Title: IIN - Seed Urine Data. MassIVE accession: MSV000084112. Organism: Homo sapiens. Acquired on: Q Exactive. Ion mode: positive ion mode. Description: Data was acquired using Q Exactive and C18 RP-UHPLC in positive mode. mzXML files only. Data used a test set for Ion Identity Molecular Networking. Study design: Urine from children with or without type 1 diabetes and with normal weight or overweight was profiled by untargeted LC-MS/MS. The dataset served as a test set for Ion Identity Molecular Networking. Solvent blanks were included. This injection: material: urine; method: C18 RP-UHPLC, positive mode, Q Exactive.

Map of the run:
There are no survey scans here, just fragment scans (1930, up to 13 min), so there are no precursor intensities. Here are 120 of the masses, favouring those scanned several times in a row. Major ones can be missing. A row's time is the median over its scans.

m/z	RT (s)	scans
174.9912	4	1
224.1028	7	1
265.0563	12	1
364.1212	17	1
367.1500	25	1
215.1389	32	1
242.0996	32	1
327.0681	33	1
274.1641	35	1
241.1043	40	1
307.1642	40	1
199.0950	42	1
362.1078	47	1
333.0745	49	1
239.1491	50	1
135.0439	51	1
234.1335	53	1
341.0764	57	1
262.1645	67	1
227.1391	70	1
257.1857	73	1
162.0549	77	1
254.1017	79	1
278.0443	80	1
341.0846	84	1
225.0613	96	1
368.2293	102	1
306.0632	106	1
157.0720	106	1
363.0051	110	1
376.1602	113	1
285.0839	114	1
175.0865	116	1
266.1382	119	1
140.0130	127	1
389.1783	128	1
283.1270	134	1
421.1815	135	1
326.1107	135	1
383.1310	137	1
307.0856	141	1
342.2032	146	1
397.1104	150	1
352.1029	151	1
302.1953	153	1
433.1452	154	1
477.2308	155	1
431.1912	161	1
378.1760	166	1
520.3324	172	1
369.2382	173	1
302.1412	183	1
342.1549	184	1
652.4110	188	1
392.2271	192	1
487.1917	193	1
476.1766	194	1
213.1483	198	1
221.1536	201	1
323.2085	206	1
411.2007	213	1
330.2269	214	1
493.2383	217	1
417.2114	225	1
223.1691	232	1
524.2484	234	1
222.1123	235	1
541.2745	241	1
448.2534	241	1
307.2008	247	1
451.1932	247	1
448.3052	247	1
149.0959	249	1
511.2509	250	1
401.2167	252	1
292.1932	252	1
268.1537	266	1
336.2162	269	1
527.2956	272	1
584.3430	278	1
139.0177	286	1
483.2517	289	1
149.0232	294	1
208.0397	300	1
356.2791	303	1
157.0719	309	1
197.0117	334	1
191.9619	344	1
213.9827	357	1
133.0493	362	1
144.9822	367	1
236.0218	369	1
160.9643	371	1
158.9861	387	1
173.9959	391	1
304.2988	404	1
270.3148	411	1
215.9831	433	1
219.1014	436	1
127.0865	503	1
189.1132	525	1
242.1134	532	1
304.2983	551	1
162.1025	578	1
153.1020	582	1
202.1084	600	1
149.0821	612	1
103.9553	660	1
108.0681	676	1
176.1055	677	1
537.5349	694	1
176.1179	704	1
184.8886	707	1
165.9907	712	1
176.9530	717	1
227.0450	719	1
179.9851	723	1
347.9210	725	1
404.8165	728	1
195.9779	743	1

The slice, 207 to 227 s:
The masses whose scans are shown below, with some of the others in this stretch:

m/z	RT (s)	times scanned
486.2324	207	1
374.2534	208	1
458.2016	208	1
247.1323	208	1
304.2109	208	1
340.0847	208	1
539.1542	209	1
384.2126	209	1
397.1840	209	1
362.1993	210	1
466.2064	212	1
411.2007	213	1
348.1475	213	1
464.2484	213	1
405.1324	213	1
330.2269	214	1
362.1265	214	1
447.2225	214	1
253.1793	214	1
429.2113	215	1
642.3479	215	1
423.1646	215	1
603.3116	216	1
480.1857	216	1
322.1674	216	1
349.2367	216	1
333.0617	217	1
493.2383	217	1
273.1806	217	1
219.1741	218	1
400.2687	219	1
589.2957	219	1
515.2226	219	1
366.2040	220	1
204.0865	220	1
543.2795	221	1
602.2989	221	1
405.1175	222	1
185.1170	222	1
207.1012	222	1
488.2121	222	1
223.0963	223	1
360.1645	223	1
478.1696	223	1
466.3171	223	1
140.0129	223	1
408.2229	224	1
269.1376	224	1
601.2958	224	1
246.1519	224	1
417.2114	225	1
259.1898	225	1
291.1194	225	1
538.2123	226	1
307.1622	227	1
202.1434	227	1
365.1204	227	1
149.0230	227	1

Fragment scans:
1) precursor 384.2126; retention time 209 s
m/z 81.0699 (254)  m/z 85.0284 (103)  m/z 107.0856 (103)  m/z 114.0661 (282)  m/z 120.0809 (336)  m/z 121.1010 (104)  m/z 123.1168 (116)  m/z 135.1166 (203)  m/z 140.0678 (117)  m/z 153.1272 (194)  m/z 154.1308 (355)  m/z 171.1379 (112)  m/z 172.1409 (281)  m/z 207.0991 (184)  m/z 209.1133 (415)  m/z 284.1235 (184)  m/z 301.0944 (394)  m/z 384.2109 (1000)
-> Low-mass fragments fit 171.1379 C10H19O2+, 153.1272 C10H17O+, 135.1166 C10H15+, 123.1168 C9H15+, 121.1010 C9H13+, 120.0809 C8H10N+, 114.0661 C4H8N3O+, 107.0856 C8H11+, 85.0284 C4H5O2+, 81.0699 C6H9+. Often a marker: 120.0809 (phenylalanine immonium); isomers are possible.

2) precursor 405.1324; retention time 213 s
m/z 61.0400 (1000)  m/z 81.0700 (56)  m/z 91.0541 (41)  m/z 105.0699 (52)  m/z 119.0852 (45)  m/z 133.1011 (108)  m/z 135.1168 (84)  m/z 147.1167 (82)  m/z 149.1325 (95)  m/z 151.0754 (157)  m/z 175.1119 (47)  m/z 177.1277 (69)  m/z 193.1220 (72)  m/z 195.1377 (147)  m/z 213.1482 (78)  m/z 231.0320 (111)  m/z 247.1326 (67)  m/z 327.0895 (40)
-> Ranked ion formulas (unconfirmed): C16H25N2O8S+, score 0.62. Top candidate: [M+H]+ of C16H24N2O8S. Assuming C16H25N2O8S+: assigned product ions: 247.1326 C15H19O3+, 231.0320 C9H11O5S+, 213.1482 C12H21O3+, 195.1377 C12H19O2+, 193.1220 C12H17O2+, 177.1277 C12H17O+, 175.1119 C12H15O+, 151.0754 C9H11O2+, 149.1325 C11H17+, 147.1167 C11H15+, 135.1168 C10H15+, 133.1011 C10H13+, 119.0852 C9H11+, 105.0699 C8H9+, 91.0541 C7H7+, 81.0700 C6H9+.

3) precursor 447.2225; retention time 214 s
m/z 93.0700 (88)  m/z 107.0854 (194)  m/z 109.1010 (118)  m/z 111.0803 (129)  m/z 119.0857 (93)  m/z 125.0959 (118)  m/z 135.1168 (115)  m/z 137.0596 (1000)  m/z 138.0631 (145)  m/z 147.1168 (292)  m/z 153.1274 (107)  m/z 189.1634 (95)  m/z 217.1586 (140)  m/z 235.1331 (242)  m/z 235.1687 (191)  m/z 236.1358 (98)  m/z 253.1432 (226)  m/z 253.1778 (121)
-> Ion C21H35O10+, likely [M+H]+ of C21H34O10; structure open. (p = 0.79).
Annotated peaks:
  m/z 253.1432 C14H21O4+ loss of C7H14O6
  m/z 235.1687 C15H23O2+
  m/z 235.1331 C14H19O3+
  m/z 217.1586 C15H21O+
  m/z 189.1634 C14H21+
  m/z 153.1274 C10H17O+
  m/z 147.1168 C11H15+
  m/z 137.0596 C8H9O2+
  m/z 135.1168 C10H15+
  m/z 125.0959 C8H13O+
  m/z 119.0857 C9H11+
  m/z 111.0803 C7H11O+
  m/z 109.1010 C8H13+
  m/z 107.0854 C8H11+
  m/z 93.0700 C7H9+

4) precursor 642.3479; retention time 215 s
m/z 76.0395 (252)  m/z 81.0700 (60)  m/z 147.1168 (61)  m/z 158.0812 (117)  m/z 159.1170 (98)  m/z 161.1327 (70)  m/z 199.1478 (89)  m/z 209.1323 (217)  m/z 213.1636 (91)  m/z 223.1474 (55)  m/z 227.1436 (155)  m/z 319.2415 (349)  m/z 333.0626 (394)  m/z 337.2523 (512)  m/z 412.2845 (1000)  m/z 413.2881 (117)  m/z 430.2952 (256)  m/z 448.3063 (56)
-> Tentatively CC(CCC(=O)NCC(=O)O)C1CCC2C3C(O)CC4CC(OC5OC(C(=O)O)C(O)C(O)C5O)CCC4(C)C3CC(O)C12C or a related isomer (C32H51NO12, [M+H]+). (p = 0.52). Likely class: Steroids and steroid derivatives.
Possible structures for C32H51NO12 [M+H]+ (probability):
  0.19 CC(CCC(=O)NCC(=O)O)C1CCC2C3C(O)CC4CC(OC5OC(C(=O)O)C(O)C(O)C5O)CCC4(C)C3CC(O)C12C
  0.04 CC(CCC(=O)NCC(=O)O)C1CCC2C3CCC4CC(OC5OC(C(=O)O)C(O)C(O)C5O)CC(O)C4(C)C3CC(O)C12C
  0.03 CC(CCC(=O)NCC(=O)O)C1CCC2C3C(O)CC4CC(O)CCC4(C)C3CC(OC3OC(C(=O)O)C(O)C(O)C3O)C12C (in silico)
  0.74 something else
Annotated peaks:
  m/z 448.3063 C26H42NO5+ loss of C6H10O7
  m/z 430.2952 C26H40NO4+
  m/z 412.2845 C26H38NO3+
  m/z 337.2523 C24H33O+
  m/z 333.0626 C19H11NO5+•
  m/z 319.2415 C24H31+
  m/z 227.1436 C16H19O+
  m/z 223.1474 C17H19+
  m/z 213.1636 C16H21+
  m/z 209.1323 C16H17+
  m/z 199.1478 C15H19+
  m/z 161.1327 C12H17+
  m/z 159.1170 C12H15+
  m/z 158.0812 C7H12NO3+
  m/z 147.1168 C11H15+
  m/z 81.0700 C6H9+
  m/z 76.0395 C2H6NO2+

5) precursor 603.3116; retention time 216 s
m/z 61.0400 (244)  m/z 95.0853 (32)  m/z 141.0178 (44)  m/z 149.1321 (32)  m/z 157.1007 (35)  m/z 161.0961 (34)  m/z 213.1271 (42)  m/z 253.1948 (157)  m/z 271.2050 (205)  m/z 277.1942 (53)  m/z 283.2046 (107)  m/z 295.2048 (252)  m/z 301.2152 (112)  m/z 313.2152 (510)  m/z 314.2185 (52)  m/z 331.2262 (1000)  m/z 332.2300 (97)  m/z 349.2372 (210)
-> Ranked ion formulas (unconfirmed): C28H47N2O12+, score 0.38.

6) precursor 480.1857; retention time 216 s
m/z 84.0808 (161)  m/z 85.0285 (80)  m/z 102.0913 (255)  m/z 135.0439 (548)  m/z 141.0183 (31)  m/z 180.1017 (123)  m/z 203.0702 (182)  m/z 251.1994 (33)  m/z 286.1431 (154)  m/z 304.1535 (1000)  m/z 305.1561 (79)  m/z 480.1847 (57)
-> Ion C23H30NO10+, likely [M+H]+ of C23H29NO10; structure open. (p = 0.86).
Annotated peaks:
  m/z 480.1847 C23H30NO10+ precursor
  m/z 304.1535 C17H22NO4+ loss of C6H8O6
  m/z 286.1431 C17H20NO3+ loss of C6H10O7
  m/z 203.0702 C12H11O3+
  m/z 180.1017 C10H14NO2+
  m/z 135.0439 C8H7O2+
  m/z 102.0913 C5H12NO+
  m/z 85.0285 C4H5O2+
  m/z 84.0808 C5H10N+

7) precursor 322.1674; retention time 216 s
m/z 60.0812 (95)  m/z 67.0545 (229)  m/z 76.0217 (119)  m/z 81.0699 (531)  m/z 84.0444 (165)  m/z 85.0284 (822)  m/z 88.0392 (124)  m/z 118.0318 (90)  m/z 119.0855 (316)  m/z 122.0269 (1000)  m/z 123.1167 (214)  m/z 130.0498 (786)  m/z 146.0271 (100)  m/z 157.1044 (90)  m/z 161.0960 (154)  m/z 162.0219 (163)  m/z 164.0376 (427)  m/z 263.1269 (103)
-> Tentatively CCCCCC(O)C(CCO)SCC(NC(C)=O)C(=O)O or a related isomer (C14H27NO5S, [M+H]+). (p = 0.50). Likely class: Carboxylic acids and derivatives.
Possible structures for C14H27NO5S [M+H]+ (probability):
  0.22 CCCCCC(O)C(CCO)SCC(NC(C)=O)C(=O)O
  0.78 something else
Annotated peaks:
  m/z 164.0376 C5H10NO3S+ loss of C9H18O2
  m/z 162.0219 C5H8NO3S+ loss of C9H20O2
  m/z 161.0960 C11H13O+
  m/z 157.1044 C9H17S+ loss of C5H11NO5
  m/z 146.0271 C5H8NO2S+ loss of C9H20O3
  m/z 130.0498 C5H8NO3+ loss of C9H20O2S
  m/z 123.1167 C9H15+ loss of C5H13NO5S
  m/z 122.0269 C3H8NO2S+
  m/z 119.0855 C9H11+
  m/z 118.0318 C4H8NOS+
  m/z 88.0392 C3H6NO2+
  m/z 85.0284 C4H5O2+
  m/z 84.0444 C4H6NO+
  m/z 81.0699 C6H9+
  m/z 76.0217 C2H6NS+
  m/z 67.0545 C5H7+
  m/z 60.0812 C3H10N+

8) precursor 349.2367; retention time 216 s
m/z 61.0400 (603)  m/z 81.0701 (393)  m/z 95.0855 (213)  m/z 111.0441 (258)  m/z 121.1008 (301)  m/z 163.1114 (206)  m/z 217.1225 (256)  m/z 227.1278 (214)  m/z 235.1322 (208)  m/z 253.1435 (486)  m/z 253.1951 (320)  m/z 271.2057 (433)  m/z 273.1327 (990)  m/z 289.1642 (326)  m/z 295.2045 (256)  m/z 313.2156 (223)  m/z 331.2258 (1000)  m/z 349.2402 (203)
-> Ion C21H33O4+, likely [M+H]+ of C21H32O4; structure open. (p = 0.77).
Possible structures for C21H32O4 [M+H]+ (probability):
  0.14 Alfadolone, CC12CC(=O)C3C(CCC4CC(O)CCC43C)C1CCC2C(=O)CO
  0.10 CC(=O)C1(O)CCC2C3CCC4CC(O)CCC4(C)C3C(=O)CC21C
  0.76 something else
Annotated peaks:
  m/z 349.2402 C21H33O4+ precursor
  m/z 331.2258 C21H31O3+ loss of H2O
  m/z 313.2156 C21H29O2+ loss of 2 H2O
  m/z 295.2045 C21H27O+ loss of 3 H2O
  m/z 271.2057 C19H27O+ loss of C2H6O3
  m/z 253.1951 C19H25+
  m/z 253.1435 C14H21O4+ loss of C7H12
  m/z 235.1322 C14H19O3+ loss of C7H14O
  m/z 227.1278 C12H19O4+ loss of C9H14
  m/z 217.1225 C14H17O2+ loss of C7H16O2
  m/z 163.1114 C11H15O+ loss of C10H18O3
  m/z 121.1008 C9H13+
  m/z 111.0441 C6H7O2+
  m/z 95.0855 C7H11+
  m/z 81.0701 C6H9+

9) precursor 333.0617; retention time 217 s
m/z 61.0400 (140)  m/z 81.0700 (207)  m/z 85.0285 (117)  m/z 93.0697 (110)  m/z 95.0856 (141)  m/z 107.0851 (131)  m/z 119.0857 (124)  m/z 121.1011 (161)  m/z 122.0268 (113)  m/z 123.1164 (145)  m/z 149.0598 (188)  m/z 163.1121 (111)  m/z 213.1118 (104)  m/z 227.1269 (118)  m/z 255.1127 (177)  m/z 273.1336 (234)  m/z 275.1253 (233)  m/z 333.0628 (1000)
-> Composition C12H14N4NaO4S+; not identified further. (p = 0.95). Likely class: Benzene and substituted derivatives. This ion alone may not settle the call.
Annotated peaks:
  m/z 333.0628 C12H14N4NaO4S+ precursor
  m/z 213.1118 C10H14N4Na+ loss of C2O4S
  m/z 149.0598 C9H9O2+ loss of C3H5N4NaO2S
  m/z 122.0268 C3H8NO2S+
  m/z 121.1011 C9H13+
  m/z 119.0857 C9H11+
  m/z 107.0851 C8H11+
  m/z 95.0856 C7H11+
  m/z 93.0697 C7H9+
  m/z 85.0285 C4H5O2+
  m/z 81.0700 C6H9+

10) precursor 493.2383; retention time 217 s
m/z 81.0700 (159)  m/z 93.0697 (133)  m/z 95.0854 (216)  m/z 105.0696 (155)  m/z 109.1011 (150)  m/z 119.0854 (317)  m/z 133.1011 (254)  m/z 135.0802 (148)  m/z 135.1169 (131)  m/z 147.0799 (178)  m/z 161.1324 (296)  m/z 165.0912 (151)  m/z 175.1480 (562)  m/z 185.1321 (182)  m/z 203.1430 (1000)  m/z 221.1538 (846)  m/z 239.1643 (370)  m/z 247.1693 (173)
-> Ranked ion formulas (unconfirmed): C21H37N2O11+, score 0.57. Assuming C21H37N2O11+: assigned product ions: 247.1693 C16H23O2+, 239.1643 C14H23O3+, 221.1538 C14H21O2+, 203.1430 C14H19O+, 185.1321 C14H17+, 175.1480 C13H19+, 165.0912 C10H13O2+, 161.1324 C12H17+, 147.0799 C10H11O+, 135.1169 C10H15+, 135.0802 C9H11O+, 133.1011 C10H13+, 119.0854 C9H11+, 109.1011 C8H13+, 105.0696 C8H9+, 95.0854 C7H11+, 93.0697 C7H9+, 81.0700 C6H9+.

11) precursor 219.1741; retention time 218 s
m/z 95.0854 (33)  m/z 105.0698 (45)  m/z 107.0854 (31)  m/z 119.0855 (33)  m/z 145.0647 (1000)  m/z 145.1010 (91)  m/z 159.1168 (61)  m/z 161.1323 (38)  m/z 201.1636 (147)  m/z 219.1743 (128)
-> Composition C15H23O+; not identified further. Some main peaks are unassigned, so the spectrum may be mixed.

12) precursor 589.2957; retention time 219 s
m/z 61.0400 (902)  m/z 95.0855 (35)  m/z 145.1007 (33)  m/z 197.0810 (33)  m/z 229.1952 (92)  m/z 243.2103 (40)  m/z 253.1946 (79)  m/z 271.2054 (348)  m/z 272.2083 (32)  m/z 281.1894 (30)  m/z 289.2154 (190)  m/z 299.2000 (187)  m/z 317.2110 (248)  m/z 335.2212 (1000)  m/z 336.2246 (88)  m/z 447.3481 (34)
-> Ranked ion formulas (unconfirmed): C27H45N2O12+, score 0.25.

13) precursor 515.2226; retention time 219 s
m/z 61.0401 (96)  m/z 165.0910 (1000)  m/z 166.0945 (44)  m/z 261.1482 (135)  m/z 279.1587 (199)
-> Ranked ion formulas (unconfirmed): C23H35N2O11+, score 0.60. Assuming C23H35N2O11+: assigned ions: 279.1587 C16H23O4+, 261.1482 C16H21O3+, 165.0910 C10H13O2+.

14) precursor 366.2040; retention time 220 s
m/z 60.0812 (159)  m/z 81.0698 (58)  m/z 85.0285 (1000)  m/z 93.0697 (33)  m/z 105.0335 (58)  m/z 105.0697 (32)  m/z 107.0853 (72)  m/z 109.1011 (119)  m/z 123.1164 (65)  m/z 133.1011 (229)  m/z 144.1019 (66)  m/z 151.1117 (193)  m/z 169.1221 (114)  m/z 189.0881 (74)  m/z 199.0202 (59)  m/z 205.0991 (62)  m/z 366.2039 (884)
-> Low-mass fragments fit 151.1117 C10H15O+, 144.1019 C7H14NO2+, 133.1011 C10H13+, 123.1164 C9H15+, 109.1011 C8H13+, 107.0853 C8H11+, 85.0285 C4H5O2+, 81.0698 C6H9+, 60.0812 C3H10N+. Often a marker: 85.0285 (the acylcarnitine marker); isomers are possible.

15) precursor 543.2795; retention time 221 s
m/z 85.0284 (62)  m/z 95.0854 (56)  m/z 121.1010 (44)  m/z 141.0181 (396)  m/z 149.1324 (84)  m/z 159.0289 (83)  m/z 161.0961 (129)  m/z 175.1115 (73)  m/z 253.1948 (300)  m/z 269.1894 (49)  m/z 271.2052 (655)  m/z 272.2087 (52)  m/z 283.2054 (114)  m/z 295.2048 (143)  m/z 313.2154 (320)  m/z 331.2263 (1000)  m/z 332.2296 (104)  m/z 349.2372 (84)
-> Ion C27H43O11+, likely [M+H]+ of C27H42O11; structure open. (p = 0.94). Likely class: Steroids and steroid derivatives.
Possible structures for C27H42O11 [M+H]+ (probability):
  0.16 CC12CCC(OC3OC(C(=O)O)C(O)C(O)C3O)CC1CCC1C2C(=O)CC2(C)C1CCC2(O)C(O)CO
  0.07 Cortolone-3-glucuronide, CC12CC(OC3OC(C(=O)O)C(O)C(O)C3O)CCC1CCC1C2C(=O)CC2(C)C1CCC2(O)C(O)CO
  0.04 CC12CCC(O)CC1CCC1C2C(O)CC2(C)C1CCC2(O)C(=O)COC1OC(C(=O)O)C(O)C(O)C1O
  0.73 something else
Annotated peaks:
  m/z 349.2372 C21H33O4+ loss of C6H10O7
  m/z 331.2263 C21H31O3+
  m/z 313.2154 C21H29O2+
  m/z 295.2048 C21H27O+
  m/z 283.2054 C20H27O+
  m/z 271.2052 C19H27O+
  m/z 269.1894 C19H25O+
  m/z 253.1948 C19H25+
  m/z 175.1115 C12H15O+
  m/z 161.0961 C11H13O+
  m/z 159.0289 C6H7O5+
  m/z 149.1324 C11H17+
  m/z 141.0181 C6H5O4+
  m/z 121.1010 C9H13+
  m/z 95.0854 C7H11+
  m/z 85.0284 C4H5O2+

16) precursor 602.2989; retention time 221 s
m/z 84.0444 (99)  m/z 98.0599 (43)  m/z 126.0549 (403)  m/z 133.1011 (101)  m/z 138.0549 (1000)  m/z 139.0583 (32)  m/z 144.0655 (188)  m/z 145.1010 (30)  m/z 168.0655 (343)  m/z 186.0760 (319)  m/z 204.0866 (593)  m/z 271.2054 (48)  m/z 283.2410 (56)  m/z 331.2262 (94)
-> Best ion formula, uncertain: C29H48NO10S+. (p = 0.61).
Annotated peaks:
  m/z 331.2262 C21H31O3+
  m/z 283.2410 C21H31+
  m/z 271.2054 C19H27O+
  m/z 204.0866 C8H14NO5+
  m/z 186.0760 C8H12NO4+
  m/z 168.0655 C8H10NO3+
  m/z 144.0655 C6H10NO3+
  m/z 138.0549 C7H8NO2+
  m/z 133.1011 C10H13+
  m/z 126.0549 C6H8NO2+
  m/z 98.0599 C5H8NO+
  m/z 84.0444 C4H6NO+

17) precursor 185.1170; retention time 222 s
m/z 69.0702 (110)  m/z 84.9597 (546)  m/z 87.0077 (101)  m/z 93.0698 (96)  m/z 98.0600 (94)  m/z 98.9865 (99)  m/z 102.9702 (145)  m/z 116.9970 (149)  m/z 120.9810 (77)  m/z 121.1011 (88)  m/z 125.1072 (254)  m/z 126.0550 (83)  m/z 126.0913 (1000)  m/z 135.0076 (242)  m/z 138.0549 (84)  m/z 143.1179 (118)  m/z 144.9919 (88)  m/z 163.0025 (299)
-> Best ion formula, uncertain: C10H17O3+. Some main peaks are unassigned, so the spectrum may be mixed.

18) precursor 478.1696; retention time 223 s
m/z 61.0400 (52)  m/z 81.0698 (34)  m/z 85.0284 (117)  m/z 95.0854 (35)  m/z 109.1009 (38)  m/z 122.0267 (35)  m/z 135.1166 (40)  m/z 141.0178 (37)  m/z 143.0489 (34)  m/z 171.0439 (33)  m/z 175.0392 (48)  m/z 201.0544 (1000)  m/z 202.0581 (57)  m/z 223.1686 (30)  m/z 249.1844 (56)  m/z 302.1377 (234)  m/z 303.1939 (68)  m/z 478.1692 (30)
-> Best ion formula, uncertain: C23H28NO10+. (p = 0.51).
Annotated peaks:
  m/z 478.1692 C23H28NO10+ precursor
  m/z 302.1377 C17H20NO4+ loss of C6H8O6
  m/z 201.0544 C12H9O3+
  m/z 175.0392 C10H7O3+
  m/z 135.1166 C10H15+
  m/z 85.0284 C4H5O2+

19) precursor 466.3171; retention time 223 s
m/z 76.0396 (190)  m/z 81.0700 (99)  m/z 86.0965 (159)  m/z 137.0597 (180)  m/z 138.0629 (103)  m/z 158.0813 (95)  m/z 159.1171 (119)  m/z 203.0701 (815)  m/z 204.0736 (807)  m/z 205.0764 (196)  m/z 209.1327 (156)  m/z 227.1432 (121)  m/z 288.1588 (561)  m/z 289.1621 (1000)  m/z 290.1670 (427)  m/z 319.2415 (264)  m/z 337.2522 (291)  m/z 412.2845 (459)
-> Best ion formula, uncertain: C26H44NO6+. This scan alone may not settle the call.

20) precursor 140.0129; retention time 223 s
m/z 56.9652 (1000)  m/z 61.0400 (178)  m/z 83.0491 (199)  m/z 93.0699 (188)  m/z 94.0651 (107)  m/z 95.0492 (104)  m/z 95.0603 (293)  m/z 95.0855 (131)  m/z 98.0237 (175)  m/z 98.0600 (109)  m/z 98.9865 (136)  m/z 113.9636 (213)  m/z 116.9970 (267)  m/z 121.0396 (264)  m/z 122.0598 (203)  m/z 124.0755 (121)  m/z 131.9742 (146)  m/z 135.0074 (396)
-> Not annotated.

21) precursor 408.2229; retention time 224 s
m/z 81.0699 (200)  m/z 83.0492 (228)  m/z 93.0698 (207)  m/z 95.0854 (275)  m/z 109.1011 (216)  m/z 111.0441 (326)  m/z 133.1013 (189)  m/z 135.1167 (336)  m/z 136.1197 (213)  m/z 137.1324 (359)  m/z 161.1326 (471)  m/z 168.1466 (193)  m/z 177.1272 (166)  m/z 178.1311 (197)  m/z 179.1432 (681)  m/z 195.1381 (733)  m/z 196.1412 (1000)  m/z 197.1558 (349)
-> Ion C18H34NO9+, likely [M+NH4]+ of C18H30O9; structure open. This scan alone may not settle the call. (p = 0.91).
Annotated peaks:
  m/z 195.1381 C12H19O2+
  m/z 179.1432 C12H19O+
  m/z 177.1272 C12H17O+
  m/z 161.1326 C12H17+
  m/z 137.1324 C10H17+
  m/z 135.1167 C10H15+
  m/z 133.1013 C10H13+
  m/z 111.0441 C6H7O2+
  m/z 109.1011 C8H13+
  m/z 95.0854 C7H11+
  m/z 93.0698 C7H9+
  m/z 83.0492 C5H7O+
  m/z 81.0699 C6H9+

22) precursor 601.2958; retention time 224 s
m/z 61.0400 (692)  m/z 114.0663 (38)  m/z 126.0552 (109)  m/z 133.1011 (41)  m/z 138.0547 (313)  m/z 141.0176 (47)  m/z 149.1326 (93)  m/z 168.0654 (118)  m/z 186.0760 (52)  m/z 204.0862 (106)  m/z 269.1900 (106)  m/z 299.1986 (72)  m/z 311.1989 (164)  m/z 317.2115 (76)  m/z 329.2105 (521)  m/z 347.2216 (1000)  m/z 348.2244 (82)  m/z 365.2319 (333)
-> Low-mass fragments fit 168.0654 C8H10NO3+, 149.1326 C11H17+, 138.0547 C7H8NO2+, 126.0552 C6H8NO2+.

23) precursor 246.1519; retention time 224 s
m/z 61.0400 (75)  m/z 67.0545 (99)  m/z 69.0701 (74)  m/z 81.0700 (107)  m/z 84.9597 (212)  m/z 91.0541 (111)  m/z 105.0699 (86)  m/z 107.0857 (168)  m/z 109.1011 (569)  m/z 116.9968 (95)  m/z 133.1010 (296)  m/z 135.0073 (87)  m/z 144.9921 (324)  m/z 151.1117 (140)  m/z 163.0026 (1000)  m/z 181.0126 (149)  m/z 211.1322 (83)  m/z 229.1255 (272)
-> Ion C12H24NO2S+, likely [M+NH4]+ of C12H20O2S; structure open.

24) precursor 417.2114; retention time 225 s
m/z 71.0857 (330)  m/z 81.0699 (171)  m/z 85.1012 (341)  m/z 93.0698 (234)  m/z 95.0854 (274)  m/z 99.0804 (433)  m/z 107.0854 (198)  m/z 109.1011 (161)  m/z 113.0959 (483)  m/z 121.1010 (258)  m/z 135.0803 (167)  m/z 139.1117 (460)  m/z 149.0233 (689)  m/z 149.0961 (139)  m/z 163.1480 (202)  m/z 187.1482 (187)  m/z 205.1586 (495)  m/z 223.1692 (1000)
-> Ion C20H33O9+, likely [M+H]+ of C20H32O9; structure open. (p = 0.79).
Annotated peaks:
  m/z 223.1692 C14H23O2+ loss of C6H10O7
  m/z 205.1586 C14H21O+
  m/z 187.1482 C14H19+
  m/z 163.1480 C12H19+
  m/z 149.0961 C10H13O+
  m/z 149.0233 C8H5O3+
  m/z 139.1117 C9H15O+
  m/z 135.0803 C9H11O+
  m/z 121.1010 C9H13+
  m/z 113.0959 C7H13O+
  m/z 109.1011 C8H13+
  m/z 107.0854 C8H11+
  m/z 99.0804 C6H11O+
  m/z 95.0854 C7H11+
  m/z 93.0698 C7H9+
  m/z 85.1012 C6H13+
  m/z 81.0699 C6H9+
  m/z 71.0857 C5H11+

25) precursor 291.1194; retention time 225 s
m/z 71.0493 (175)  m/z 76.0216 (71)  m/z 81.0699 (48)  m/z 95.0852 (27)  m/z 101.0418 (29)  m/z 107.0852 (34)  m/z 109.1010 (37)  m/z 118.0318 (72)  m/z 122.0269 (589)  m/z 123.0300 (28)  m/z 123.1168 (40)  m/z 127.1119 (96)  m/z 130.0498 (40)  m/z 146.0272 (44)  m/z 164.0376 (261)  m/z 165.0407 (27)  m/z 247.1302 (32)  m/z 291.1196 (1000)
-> Best ion formula, uncertain: C14H20NaO5+. This ion alone may not settle the call.

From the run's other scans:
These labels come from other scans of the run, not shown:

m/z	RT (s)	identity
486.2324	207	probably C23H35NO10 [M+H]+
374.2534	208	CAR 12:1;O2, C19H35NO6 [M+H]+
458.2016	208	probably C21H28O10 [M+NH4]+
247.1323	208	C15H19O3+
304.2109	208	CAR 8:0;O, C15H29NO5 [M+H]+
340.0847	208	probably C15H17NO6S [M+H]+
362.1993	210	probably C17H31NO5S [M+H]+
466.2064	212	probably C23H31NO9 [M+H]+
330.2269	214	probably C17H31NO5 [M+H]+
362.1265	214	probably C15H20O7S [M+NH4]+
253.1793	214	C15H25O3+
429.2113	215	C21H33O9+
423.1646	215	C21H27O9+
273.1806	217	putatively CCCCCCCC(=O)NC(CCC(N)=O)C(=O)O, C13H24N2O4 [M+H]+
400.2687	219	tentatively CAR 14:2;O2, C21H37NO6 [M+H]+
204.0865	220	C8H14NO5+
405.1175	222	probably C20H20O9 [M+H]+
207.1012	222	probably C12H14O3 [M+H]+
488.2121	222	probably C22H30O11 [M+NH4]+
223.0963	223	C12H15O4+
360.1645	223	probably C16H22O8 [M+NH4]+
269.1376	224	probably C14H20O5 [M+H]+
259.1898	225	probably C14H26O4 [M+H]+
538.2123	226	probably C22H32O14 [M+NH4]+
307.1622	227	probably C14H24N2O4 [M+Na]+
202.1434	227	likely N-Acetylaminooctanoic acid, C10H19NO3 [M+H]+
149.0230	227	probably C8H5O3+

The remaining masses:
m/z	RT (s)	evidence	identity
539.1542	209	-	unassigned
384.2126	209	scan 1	unassigned
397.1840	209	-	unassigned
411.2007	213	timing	probably [M+H-2H2O]+ of the molecule that gives 447.2225 (C21H34O10)
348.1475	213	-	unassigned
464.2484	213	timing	probably [M+NH4]+ of the molecule that gives 447.2225 (C21H34O10)
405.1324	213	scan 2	unassigned
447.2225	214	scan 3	probably C21H34O10 [M+H]+
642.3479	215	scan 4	tentatively CC(CCC(=O)NCC(=O)O)C1CCC2C3C(O)CC4CC(OC5OC(C(=O)O)C(O)C(O)C5O)CCC4(C)C3CC(O)C12C or an isomer, C32H51NO12 [M+H]+
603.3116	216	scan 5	unassigned
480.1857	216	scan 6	probably C23H29NO10 [M+H]+
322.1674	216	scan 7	tentatively CCCCCC(O)C(CCO)SCC(NC(C)=O)C(=O)O or an isomer, C14H27NO5S [M+H]+
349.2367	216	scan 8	probably C21H32O4 [M+H]+
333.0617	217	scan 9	probably C12H14N4NaO4S+
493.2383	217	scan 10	unassigned
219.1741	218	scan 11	probably C15H23O+ (the spectrum may be mixed)
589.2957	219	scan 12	unassigned
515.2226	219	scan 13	unassigned
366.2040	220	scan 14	unassigned
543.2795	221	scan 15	probably C27H42O11 [M+H]+
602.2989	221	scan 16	tentatively C29H48NO10S+
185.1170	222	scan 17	tentatively C10H17O3+ (the spectrum may be mixed)
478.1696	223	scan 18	tentatively C23H28NO10+
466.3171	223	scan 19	tentatively C26H44NO6+
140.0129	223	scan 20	unassigned
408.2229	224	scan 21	probably C18H30O9 [M+NH4]+
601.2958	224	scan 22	unassigned
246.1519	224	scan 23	probably C12H20O2S [M+NH4]+
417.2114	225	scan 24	probably C20H32O9 [M+H]+
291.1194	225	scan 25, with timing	probably [M+Na]+ of the molecule that gives 269.1376 (C14H20O5)
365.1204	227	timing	probably [M+Na]+ of the molecule that gives 360.1645 (C16H22O8)

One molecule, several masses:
- At 214 s, 3 masses probably come from one molecule, C21H34O10: 447.2225 [M+H]+, 464.2484 [M+NH4]+ and 411.2007 [M+H-2H2O]+.
- At 223 s, 2 masses probably come from one molecule, C16H22O8: 360.1645 [M+NH4]+ and 365.1204 [M+Na]+.
- At 224 s, 2 masses probably come from one molecule, C14H20O5: 269.1376 [M+H]+ and 291.1194 [M+Na]+.